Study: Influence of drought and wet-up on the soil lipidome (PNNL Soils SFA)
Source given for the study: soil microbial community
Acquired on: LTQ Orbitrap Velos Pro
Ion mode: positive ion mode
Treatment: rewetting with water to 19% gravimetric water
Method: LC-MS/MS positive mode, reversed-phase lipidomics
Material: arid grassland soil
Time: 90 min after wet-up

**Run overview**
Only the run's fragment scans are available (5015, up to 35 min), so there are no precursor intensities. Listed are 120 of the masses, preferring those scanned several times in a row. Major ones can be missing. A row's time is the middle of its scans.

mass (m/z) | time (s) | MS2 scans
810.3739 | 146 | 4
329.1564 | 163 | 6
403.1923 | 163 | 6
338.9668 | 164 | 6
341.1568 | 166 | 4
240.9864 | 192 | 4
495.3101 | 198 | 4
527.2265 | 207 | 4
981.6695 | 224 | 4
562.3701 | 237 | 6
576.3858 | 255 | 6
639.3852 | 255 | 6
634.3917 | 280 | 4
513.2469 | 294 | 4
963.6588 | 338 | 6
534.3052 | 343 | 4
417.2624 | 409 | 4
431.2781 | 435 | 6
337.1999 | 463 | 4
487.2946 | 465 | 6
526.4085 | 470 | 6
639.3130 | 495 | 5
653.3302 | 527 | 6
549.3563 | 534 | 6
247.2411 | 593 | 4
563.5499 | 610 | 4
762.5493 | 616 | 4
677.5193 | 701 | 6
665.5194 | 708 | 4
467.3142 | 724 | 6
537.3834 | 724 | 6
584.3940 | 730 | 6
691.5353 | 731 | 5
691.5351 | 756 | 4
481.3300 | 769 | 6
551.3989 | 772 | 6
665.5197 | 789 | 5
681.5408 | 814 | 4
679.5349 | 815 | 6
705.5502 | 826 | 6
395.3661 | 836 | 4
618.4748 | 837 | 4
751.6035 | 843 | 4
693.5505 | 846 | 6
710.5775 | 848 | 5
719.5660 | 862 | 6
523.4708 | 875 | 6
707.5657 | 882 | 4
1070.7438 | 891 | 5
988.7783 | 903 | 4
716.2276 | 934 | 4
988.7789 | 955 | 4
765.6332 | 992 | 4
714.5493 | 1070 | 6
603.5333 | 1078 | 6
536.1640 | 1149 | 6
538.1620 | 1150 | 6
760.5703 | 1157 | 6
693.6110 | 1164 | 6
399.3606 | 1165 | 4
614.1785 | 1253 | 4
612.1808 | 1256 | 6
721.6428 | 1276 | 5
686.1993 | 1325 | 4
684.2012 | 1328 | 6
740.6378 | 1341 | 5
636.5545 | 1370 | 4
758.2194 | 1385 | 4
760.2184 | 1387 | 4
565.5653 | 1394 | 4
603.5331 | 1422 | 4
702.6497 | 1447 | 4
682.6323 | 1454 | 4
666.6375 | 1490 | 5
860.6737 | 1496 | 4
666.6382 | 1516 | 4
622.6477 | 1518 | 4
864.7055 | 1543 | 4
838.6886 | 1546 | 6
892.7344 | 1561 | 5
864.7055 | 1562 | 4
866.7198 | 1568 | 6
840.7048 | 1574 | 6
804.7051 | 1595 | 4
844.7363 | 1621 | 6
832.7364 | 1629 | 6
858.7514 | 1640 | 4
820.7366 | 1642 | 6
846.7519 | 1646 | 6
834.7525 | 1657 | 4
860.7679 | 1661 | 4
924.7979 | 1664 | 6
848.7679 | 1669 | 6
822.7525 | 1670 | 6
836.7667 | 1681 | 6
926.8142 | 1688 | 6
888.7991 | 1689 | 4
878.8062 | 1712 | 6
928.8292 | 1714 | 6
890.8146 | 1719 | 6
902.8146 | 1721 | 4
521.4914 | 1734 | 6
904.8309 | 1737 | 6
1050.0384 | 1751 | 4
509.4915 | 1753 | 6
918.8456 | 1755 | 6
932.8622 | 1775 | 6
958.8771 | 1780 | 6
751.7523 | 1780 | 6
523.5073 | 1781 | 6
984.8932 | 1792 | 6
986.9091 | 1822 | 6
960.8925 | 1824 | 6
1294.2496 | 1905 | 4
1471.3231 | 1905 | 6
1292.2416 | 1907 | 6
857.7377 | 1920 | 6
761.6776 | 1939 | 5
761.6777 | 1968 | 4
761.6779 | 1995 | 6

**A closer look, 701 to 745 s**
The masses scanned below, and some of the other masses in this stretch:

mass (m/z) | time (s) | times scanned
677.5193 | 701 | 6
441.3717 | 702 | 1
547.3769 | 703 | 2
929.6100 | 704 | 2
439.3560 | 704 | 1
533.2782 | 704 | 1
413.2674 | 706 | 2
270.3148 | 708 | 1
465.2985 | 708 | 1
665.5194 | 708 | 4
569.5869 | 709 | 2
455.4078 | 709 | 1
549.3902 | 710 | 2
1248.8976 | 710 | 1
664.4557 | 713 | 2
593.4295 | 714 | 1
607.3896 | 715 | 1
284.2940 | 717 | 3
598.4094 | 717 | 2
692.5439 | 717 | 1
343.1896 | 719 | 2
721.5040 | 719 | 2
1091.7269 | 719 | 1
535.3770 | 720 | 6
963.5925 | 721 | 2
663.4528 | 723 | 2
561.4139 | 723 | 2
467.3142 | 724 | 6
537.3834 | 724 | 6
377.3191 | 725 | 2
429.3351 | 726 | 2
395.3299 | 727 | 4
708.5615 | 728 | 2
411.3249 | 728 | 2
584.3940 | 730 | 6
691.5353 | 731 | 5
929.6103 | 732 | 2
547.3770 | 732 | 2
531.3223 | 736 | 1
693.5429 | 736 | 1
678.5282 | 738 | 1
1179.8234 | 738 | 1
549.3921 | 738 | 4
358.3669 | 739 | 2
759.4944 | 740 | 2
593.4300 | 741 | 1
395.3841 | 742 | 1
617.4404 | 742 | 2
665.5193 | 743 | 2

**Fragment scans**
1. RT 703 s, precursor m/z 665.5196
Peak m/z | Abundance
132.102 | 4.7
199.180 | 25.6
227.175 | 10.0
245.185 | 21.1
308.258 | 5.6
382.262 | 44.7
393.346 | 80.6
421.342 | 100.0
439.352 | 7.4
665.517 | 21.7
Ion C37H69N4O6+, likely [M+H]+ of C37H68N4O6; structure open.
Assigned peaks:
  665.517 C37H69N4O6+ (precursor)
  439.352 C25H47N2O4+
  421.342 C25H45N2O3+
  393.346 C24H45N2O2+
  308.258 C19H34NO2+
  245.185 C12H25N2O3+
  227.175 C12H23N2O2+
  199.180 C11H23N2O+
  132.102 C6H14NO2+

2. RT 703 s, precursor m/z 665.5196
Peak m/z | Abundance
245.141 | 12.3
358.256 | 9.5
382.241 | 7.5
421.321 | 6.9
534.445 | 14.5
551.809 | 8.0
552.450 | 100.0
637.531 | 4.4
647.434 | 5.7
Ion C37H69N4O6+, likely [M+H]+ of C37H68N4O6; structure open. This scan alone may not settle the call.
Assigned peaks:
  552.450 C35H58N3O2+
  534.445 C28H60N3O6+
  245.141 C15H19NO2+•

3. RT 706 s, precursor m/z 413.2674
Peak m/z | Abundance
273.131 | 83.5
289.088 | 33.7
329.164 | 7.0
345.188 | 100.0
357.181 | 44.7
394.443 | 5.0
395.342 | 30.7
The ion is C26H37O4+. This scan alone may not settle the call. Much of the strong signal is not assigned to this ion.

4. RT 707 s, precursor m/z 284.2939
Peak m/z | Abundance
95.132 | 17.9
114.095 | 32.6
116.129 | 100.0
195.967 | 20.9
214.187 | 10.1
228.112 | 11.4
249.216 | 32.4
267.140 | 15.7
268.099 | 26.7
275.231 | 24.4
The ion is C18H38NO+.

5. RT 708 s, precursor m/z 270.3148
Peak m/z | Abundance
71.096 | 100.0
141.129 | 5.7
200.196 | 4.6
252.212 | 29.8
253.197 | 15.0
Best ion formula, uncertain: C18H40N+. Much of the strong signal is not assigned to this ion.

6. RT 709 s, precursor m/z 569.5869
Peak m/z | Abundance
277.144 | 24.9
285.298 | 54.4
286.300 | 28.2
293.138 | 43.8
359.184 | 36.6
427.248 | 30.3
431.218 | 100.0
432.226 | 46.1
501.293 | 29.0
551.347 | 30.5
Possibly a dimer of the ion at 285.298.

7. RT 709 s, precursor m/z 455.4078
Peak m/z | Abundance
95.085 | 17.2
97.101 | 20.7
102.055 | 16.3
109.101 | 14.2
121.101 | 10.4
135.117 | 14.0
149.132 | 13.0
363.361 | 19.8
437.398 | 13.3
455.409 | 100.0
Ion C28H55O4+, likely [M+H]+ of C28H54O4; structure open.
Assigned peaks:
  455.409 C28H55O4+ (precursor)
  437.398 C28H53O3+
  363.361 C25H47O+
  149.132 C11H17+
  135.117 C10H15+
  121.101 C9H13+
  109.101 C8H13+
  97.101 C7H13+
  95.085 C7H11+

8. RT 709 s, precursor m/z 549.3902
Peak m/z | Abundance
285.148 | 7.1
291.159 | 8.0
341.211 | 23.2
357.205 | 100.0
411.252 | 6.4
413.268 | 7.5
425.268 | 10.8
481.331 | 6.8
Best ion formula, uncertain: C36H53O4+.
Assigned peaks:
  481.331 C31H45O4+
  425.268 C27H37O4+
  413.268 C26H37O4+
  411.252 C26H35O4+
  357.205 C22H29O4+
  341.211 C22H29O3+
  291.159 C17H23O4+
  285.148 C18H21O3+

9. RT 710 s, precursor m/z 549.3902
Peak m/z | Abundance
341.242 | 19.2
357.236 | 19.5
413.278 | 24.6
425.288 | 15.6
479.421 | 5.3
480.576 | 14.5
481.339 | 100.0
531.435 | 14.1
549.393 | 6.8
Best ion formula, uncertain: C36H53O4+. This scan alone may not settle the call. Much of the strong signal is not assigned to this ion.

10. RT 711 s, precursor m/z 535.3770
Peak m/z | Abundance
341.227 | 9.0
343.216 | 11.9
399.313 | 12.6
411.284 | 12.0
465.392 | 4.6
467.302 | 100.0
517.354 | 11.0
Best ion formula, uncertain: C35H51O4+. This scan alone may not settle the call. Much of the strong signal is not assigned to this ion.

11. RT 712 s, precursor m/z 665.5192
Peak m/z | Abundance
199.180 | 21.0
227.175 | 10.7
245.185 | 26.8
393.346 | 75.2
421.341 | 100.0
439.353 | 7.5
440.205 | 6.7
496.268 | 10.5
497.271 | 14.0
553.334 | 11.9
Ion C37H69N4O6+, likely [M+H]+ of C37H68N4O6; structure open.
Assigned peaks:
  439.353 C25H47N2O4+
  421.341 C25H45N2O3+
  393.346 C24H45N2O2+
  245.185 C12H25N2O3+
  227.175 C12H23N2O2+
  199.180 C11H23N2O+

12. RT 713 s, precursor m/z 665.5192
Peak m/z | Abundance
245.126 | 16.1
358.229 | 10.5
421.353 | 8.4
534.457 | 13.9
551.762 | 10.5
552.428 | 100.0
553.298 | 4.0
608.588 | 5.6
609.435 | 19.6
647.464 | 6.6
Ion C37H69N4O6+, likely [M+H]+ of C37H68N4O6; structure open. Likely class: Peptidomimetics. This scan alone may not settle the call.
Assigned peaks:
  552.428 C35H56N2O3+•
  421.353 C24H45N4O2+
  358.229 C26H30O+•

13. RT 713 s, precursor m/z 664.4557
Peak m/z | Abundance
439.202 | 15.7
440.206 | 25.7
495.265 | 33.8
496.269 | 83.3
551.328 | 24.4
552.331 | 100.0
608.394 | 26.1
Best ion formula, uncertain: C42H64O4P+. What was isolated is the M+1 isotope of that ion.

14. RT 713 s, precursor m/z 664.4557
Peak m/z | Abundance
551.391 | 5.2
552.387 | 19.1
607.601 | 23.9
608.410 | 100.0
Best ion formula, uncertain: C42H64O4P+. What was isolated is the M+1 isotope of that ion.

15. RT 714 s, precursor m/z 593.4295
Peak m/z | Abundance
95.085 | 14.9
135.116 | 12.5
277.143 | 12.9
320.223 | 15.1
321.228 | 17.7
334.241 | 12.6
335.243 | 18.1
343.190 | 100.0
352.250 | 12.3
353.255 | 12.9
Small ions: 135.116 C10H15+, 95.085 C7H11+.

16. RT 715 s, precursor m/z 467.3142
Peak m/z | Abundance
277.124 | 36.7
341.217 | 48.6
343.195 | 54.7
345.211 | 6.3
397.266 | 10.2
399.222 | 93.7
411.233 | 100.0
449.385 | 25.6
Best ion formula, uncertain: C30H43O4+. This scan alone may not settle the call. Much of the strong signal is not assigned to this ion.

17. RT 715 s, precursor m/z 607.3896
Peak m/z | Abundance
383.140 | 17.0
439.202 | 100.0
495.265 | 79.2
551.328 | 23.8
Ion C38H56O4P+, likely [M+H]+ of C38H55O4P; structure open. Likely class: Organic phosphoric acids and derivatives.
Structure candidates for C38H55O4P [M+H]+, most likely first:
  CC(C)(C)c1ccc(OP(=O)(Oc2ccc(C(C)(C)C)cc2C(C)(C)C)Oc2ccc(C(C)(C)C)cc2C(C)(C)C)cc1 (in silico) (0.16)
  (2-tert-butylphenyl) bis(2,4-ditert-butylphenyl) phosphate, CC(C)(C)c1ccc(OP(=O)(Oc2ccccc2C(C)(C)C)Oc2ccc(C(C)(C)C)cc2C(C)(C)C)c(C(C)(C)C)c1 (0.04)
  other (0.80)
Assigned peaks:
  551.328 C34H48O4P+
  495.265 C30H40O4P+
  439.202 C26H32O4P+
  383.140 C22H24O4P+

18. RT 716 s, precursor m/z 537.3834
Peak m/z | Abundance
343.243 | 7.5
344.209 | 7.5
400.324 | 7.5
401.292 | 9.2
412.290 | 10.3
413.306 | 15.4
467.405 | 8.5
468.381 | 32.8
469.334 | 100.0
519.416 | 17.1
Best ion formula, uncertain: C35H51O4+. What was isolated is the M+2 isotope of that ion.

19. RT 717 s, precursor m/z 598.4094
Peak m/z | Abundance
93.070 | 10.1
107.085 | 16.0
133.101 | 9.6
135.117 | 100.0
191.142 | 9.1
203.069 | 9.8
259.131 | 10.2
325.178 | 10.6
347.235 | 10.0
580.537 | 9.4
Small ions: 135.117 C10H15+, 133.101 C10H13+, 107.085 C8H11+, 93.070 C7H9+. Tentative formulas, best first: C36H56NO6+, score 0.48.

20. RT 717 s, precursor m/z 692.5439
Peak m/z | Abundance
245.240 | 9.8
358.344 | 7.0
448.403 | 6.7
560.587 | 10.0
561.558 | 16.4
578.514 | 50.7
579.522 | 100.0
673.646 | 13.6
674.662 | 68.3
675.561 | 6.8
Reads as inorganic or metal-containing ion.

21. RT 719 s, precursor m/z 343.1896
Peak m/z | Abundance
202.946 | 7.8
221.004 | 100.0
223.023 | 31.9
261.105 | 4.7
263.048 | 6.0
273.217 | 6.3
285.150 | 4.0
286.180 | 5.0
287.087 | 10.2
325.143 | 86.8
The ion is C21H27O4+. This scan alone may not settle the call. Much of the strong signal is not assigned to this ion.

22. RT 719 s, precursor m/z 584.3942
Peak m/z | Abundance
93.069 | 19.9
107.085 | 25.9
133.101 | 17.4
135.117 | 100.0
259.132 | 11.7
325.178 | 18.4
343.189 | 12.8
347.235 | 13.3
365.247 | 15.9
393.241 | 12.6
Small ions: 135.117 C10H15+, 133.101 C10H13+, 107.085 C8H11+, 93.069 C7H9+. Tentative formulas, best first: C35H54NO6+, score 0.28.

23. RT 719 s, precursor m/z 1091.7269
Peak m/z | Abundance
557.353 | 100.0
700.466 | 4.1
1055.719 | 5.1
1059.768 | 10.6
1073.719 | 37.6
Best ion formula, uncertain: C70H100NaO8+. Another ion of the same compound would help confirm this.

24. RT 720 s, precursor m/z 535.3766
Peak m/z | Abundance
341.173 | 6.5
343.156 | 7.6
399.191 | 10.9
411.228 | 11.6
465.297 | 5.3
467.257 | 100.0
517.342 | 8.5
Best ion formula, uncertain: C35H51O4+. This scan alone may not settle the call. Much of the strong signal is not assigned to this ion.

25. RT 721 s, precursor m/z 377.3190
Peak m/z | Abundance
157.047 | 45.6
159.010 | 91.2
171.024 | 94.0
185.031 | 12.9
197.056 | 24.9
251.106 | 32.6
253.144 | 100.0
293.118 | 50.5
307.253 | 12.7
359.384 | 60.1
The ion is C28H41+. This scan alone may not settle the call. Much of the strong signal is not assigned to this ion.

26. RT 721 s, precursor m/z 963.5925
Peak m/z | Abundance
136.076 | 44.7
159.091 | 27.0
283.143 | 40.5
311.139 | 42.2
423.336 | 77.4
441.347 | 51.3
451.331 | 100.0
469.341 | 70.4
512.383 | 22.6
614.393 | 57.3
Small ions: 159.091 C10H11N2+, 136.076 C8H10NO+. Possible markers: 159.091 (tryptophan immonium), 136.076 (tyrosine immonium).

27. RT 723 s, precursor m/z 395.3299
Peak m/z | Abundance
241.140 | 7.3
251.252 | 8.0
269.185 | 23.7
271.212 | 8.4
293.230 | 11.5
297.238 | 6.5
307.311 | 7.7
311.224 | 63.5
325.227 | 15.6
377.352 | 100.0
The ion is C28H43O+. This scan alone may not settle the call. Much of the strong signal is not assigned to this ion.

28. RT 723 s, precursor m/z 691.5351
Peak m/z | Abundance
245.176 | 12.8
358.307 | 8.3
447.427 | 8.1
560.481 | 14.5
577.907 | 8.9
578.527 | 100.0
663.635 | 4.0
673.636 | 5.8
Tentative formulas, best first: C39H71N4O6+, score 0.12.

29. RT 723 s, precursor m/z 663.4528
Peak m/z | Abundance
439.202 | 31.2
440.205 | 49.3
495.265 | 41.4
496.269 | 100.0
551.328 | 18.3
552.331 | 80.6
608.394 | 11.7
The ion is C42H64O4P+.

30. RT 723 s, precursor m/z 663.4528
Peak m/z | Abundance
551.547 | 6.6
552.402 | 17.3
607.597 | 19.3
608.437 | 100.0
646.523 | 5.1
The ion is C42H64O4P+. This scan alone may not settle the call.

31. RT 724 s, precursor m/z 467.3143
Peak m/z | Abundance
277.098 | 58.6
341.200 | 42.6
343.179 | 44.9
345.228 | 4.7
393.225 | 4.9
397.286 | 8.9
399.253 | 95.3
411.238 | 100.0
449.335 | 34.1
Best ion formula, uncertain: C30H43O4+. This scan alone may not settle the call. Much of the strong signal is not assigned to this ion.

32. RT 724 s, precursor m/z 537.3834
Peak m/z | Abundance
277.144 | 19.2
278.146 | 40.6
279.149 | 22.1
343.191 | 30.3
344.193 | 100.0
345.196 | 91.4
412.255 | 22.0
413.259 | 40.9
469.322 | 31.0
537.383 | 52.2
Losses from the precursor: C5H8 to 469.322.

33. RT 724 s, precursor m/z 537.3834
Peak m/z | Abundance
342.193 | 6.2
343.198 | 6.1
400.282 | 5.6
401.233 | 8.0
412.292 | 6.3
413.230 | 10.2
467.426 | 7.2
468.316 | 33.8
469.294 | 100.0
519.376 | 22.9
Best ion formula, uncertain: C35H51O4+. What was isolated is the M+2 isotope of that ion.

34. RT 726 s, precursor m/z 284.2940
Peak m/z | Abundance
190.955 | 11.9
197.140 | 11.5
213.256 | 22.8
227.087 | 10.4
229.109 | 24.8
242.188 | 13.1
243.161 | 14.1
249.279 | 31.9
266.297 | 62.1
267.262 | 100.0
Best ion formula, uncertain: C18H38NO+. Much of the strong signal is not assigned to this ion.

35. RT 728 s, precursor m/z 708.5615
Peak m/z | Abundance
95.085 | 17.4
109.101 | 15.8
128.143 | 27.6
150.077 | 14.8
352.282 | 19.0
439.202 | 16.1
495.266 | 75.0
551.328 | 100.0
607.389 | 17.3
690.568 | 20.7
Small ions: 150.077 C6H8N5+, 128.143 C8H18N+, 109.101 C8H13+, 95.085 C7H11+.

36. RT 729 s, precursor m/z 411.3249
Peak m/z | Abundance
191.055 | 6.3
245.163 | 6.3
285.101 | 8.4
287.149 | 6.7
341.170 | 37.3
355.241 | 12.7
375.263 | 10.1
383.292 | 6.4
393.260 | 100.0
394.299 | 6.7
The ion is C28H43O2+. Another ion of the same compound would help confirm this. Much of the strong signal is not assigned to this ion.

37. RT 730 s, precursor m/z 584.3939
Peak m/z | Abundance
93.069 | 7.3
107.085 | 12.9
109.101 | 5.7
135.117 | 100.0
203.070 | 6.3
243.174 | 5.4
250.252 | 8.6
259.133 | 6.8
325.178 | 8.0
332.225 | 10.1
Small ions: 135.117 C10H15+, 109.101 C8H13+, 107.085 C8H11+, 93.069 C7H9+.

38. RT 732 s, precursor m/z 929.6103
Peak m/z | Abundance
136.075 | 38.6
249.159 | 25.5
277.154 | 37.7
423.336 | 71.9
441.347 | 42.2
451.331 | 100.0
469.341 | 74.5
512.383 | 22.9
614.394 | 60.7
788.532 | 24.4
Small ions: 136.075 C8H10NO+. Possible markers: 136.075 (tyrosine immonium).

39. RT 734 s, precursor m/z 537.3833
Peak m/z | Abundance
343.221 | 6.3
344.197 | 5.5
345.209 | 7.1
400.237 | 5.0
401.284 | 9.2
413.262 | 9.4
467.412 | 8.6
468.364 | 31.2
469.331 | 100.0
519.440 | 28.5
Best ion formula, uncertain: C35H51O4+. What was isolated is the M+2 isotope of that ion.

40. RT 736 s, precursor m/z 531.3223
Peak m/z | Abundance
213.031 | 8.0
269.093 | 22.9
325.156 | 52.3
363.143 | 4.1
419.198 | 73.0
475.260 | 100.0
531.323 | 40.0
Losses from the precursor: C4H8 to 475.260. Tentative formulas, best first: C31H48O5P+, score 0.36.

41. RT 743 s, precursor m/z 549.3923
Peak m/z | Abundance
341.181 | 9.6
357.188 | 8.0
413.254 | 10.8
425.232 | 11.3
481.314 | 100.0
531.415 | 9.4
Best ion formula, uncertain: C36H53O4+. This scan alone may not settle the call. Much of the strong signal is not assigned to this ion.

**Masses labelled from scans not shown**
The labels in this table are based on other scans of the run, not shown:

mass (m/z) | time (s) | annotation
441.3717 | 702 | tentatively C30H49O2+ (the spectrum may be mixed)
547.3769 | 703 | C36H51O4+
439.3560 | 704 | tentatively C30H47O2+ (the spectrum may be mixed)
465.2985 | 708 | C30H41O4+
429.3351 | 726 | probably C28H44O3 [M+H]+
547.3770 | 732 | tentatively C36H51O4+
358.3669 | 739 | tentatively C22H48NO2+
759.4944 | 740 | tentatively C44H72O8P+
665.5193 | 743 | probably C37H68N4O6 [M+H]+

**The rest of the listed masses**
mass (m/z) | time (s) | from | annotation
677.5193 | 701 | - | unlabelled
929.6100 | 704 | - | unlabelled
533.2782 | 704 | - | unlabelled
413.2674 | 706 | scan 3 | probably C26H37O4+ (the spectrum may be mixed)
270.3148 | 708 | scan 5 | tentatively C18H40N+ (the spectrum may be mixed)
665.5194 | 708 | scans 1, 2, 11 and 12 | probably C37H68N4O6 [M+H]+
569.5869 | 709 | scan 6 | unlabelled
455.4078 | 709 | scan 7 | probably C28H54O4 [M+H]+
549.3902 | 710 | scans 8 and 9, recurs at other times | tentatively C36H53O4+ (perhaps background, or a peak's tail)
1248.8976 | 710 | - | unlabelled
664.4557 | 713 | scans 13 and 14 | perhaps an isotope peak of C42H64O4P+
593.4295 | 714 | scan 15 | unlabelled
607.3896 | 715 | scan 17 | probably C38H55O4P [M+H]+
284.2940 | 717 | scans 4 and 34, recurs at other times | probably C18H38NO+ (perhaps background, or a peak's tail)
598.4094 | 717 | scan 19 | unlabelled
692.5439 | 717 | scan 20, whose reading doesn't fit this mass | unlabelled
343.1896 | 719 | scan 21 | probably C21H27O4+ (the spectrum may be mixed)
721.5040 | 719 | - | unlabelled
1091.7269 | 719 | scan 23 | tentatively C70H100NaO8+
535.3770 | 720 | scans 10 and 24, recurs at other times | tentatively C35H51O4+ (the spectrum may be mixed) (perhaps background, or a peak's tail)
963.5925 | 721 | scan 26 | unlabelled
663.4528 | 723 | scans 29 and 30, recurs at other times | probably C42H64O4P+ (perhaps background, or a peak's tail)
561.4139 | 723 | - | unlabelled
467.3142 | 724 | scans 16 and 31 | tentatively C30H43O4+ (the spectrum may be mixed)
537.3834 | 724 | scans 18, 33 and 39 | perhaps an isotope peak of C35H51O4+
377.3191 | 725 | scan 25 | probably C28H41+ (the spectrum may be mixed)
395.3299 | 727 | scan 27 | probably C28H43O+ (the spectrum may be mixed)
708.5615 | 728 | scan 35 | unlabelled
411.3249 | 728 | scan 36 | probably C28H43O2+ (the spectrum may be mixed)
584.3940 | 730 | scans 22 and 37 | unlabelled
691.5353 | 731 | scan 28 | unlabelled
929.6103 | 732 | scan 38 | unlabelled
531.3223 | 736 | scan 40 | unlabelled
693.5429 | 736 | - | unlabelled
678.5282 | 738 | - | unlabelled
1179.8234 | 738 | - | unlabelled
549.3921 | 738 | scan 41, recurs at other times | tentatively C36H53O4+ (the spectrum may be mixed) (perhaps background, or a peak's tail)
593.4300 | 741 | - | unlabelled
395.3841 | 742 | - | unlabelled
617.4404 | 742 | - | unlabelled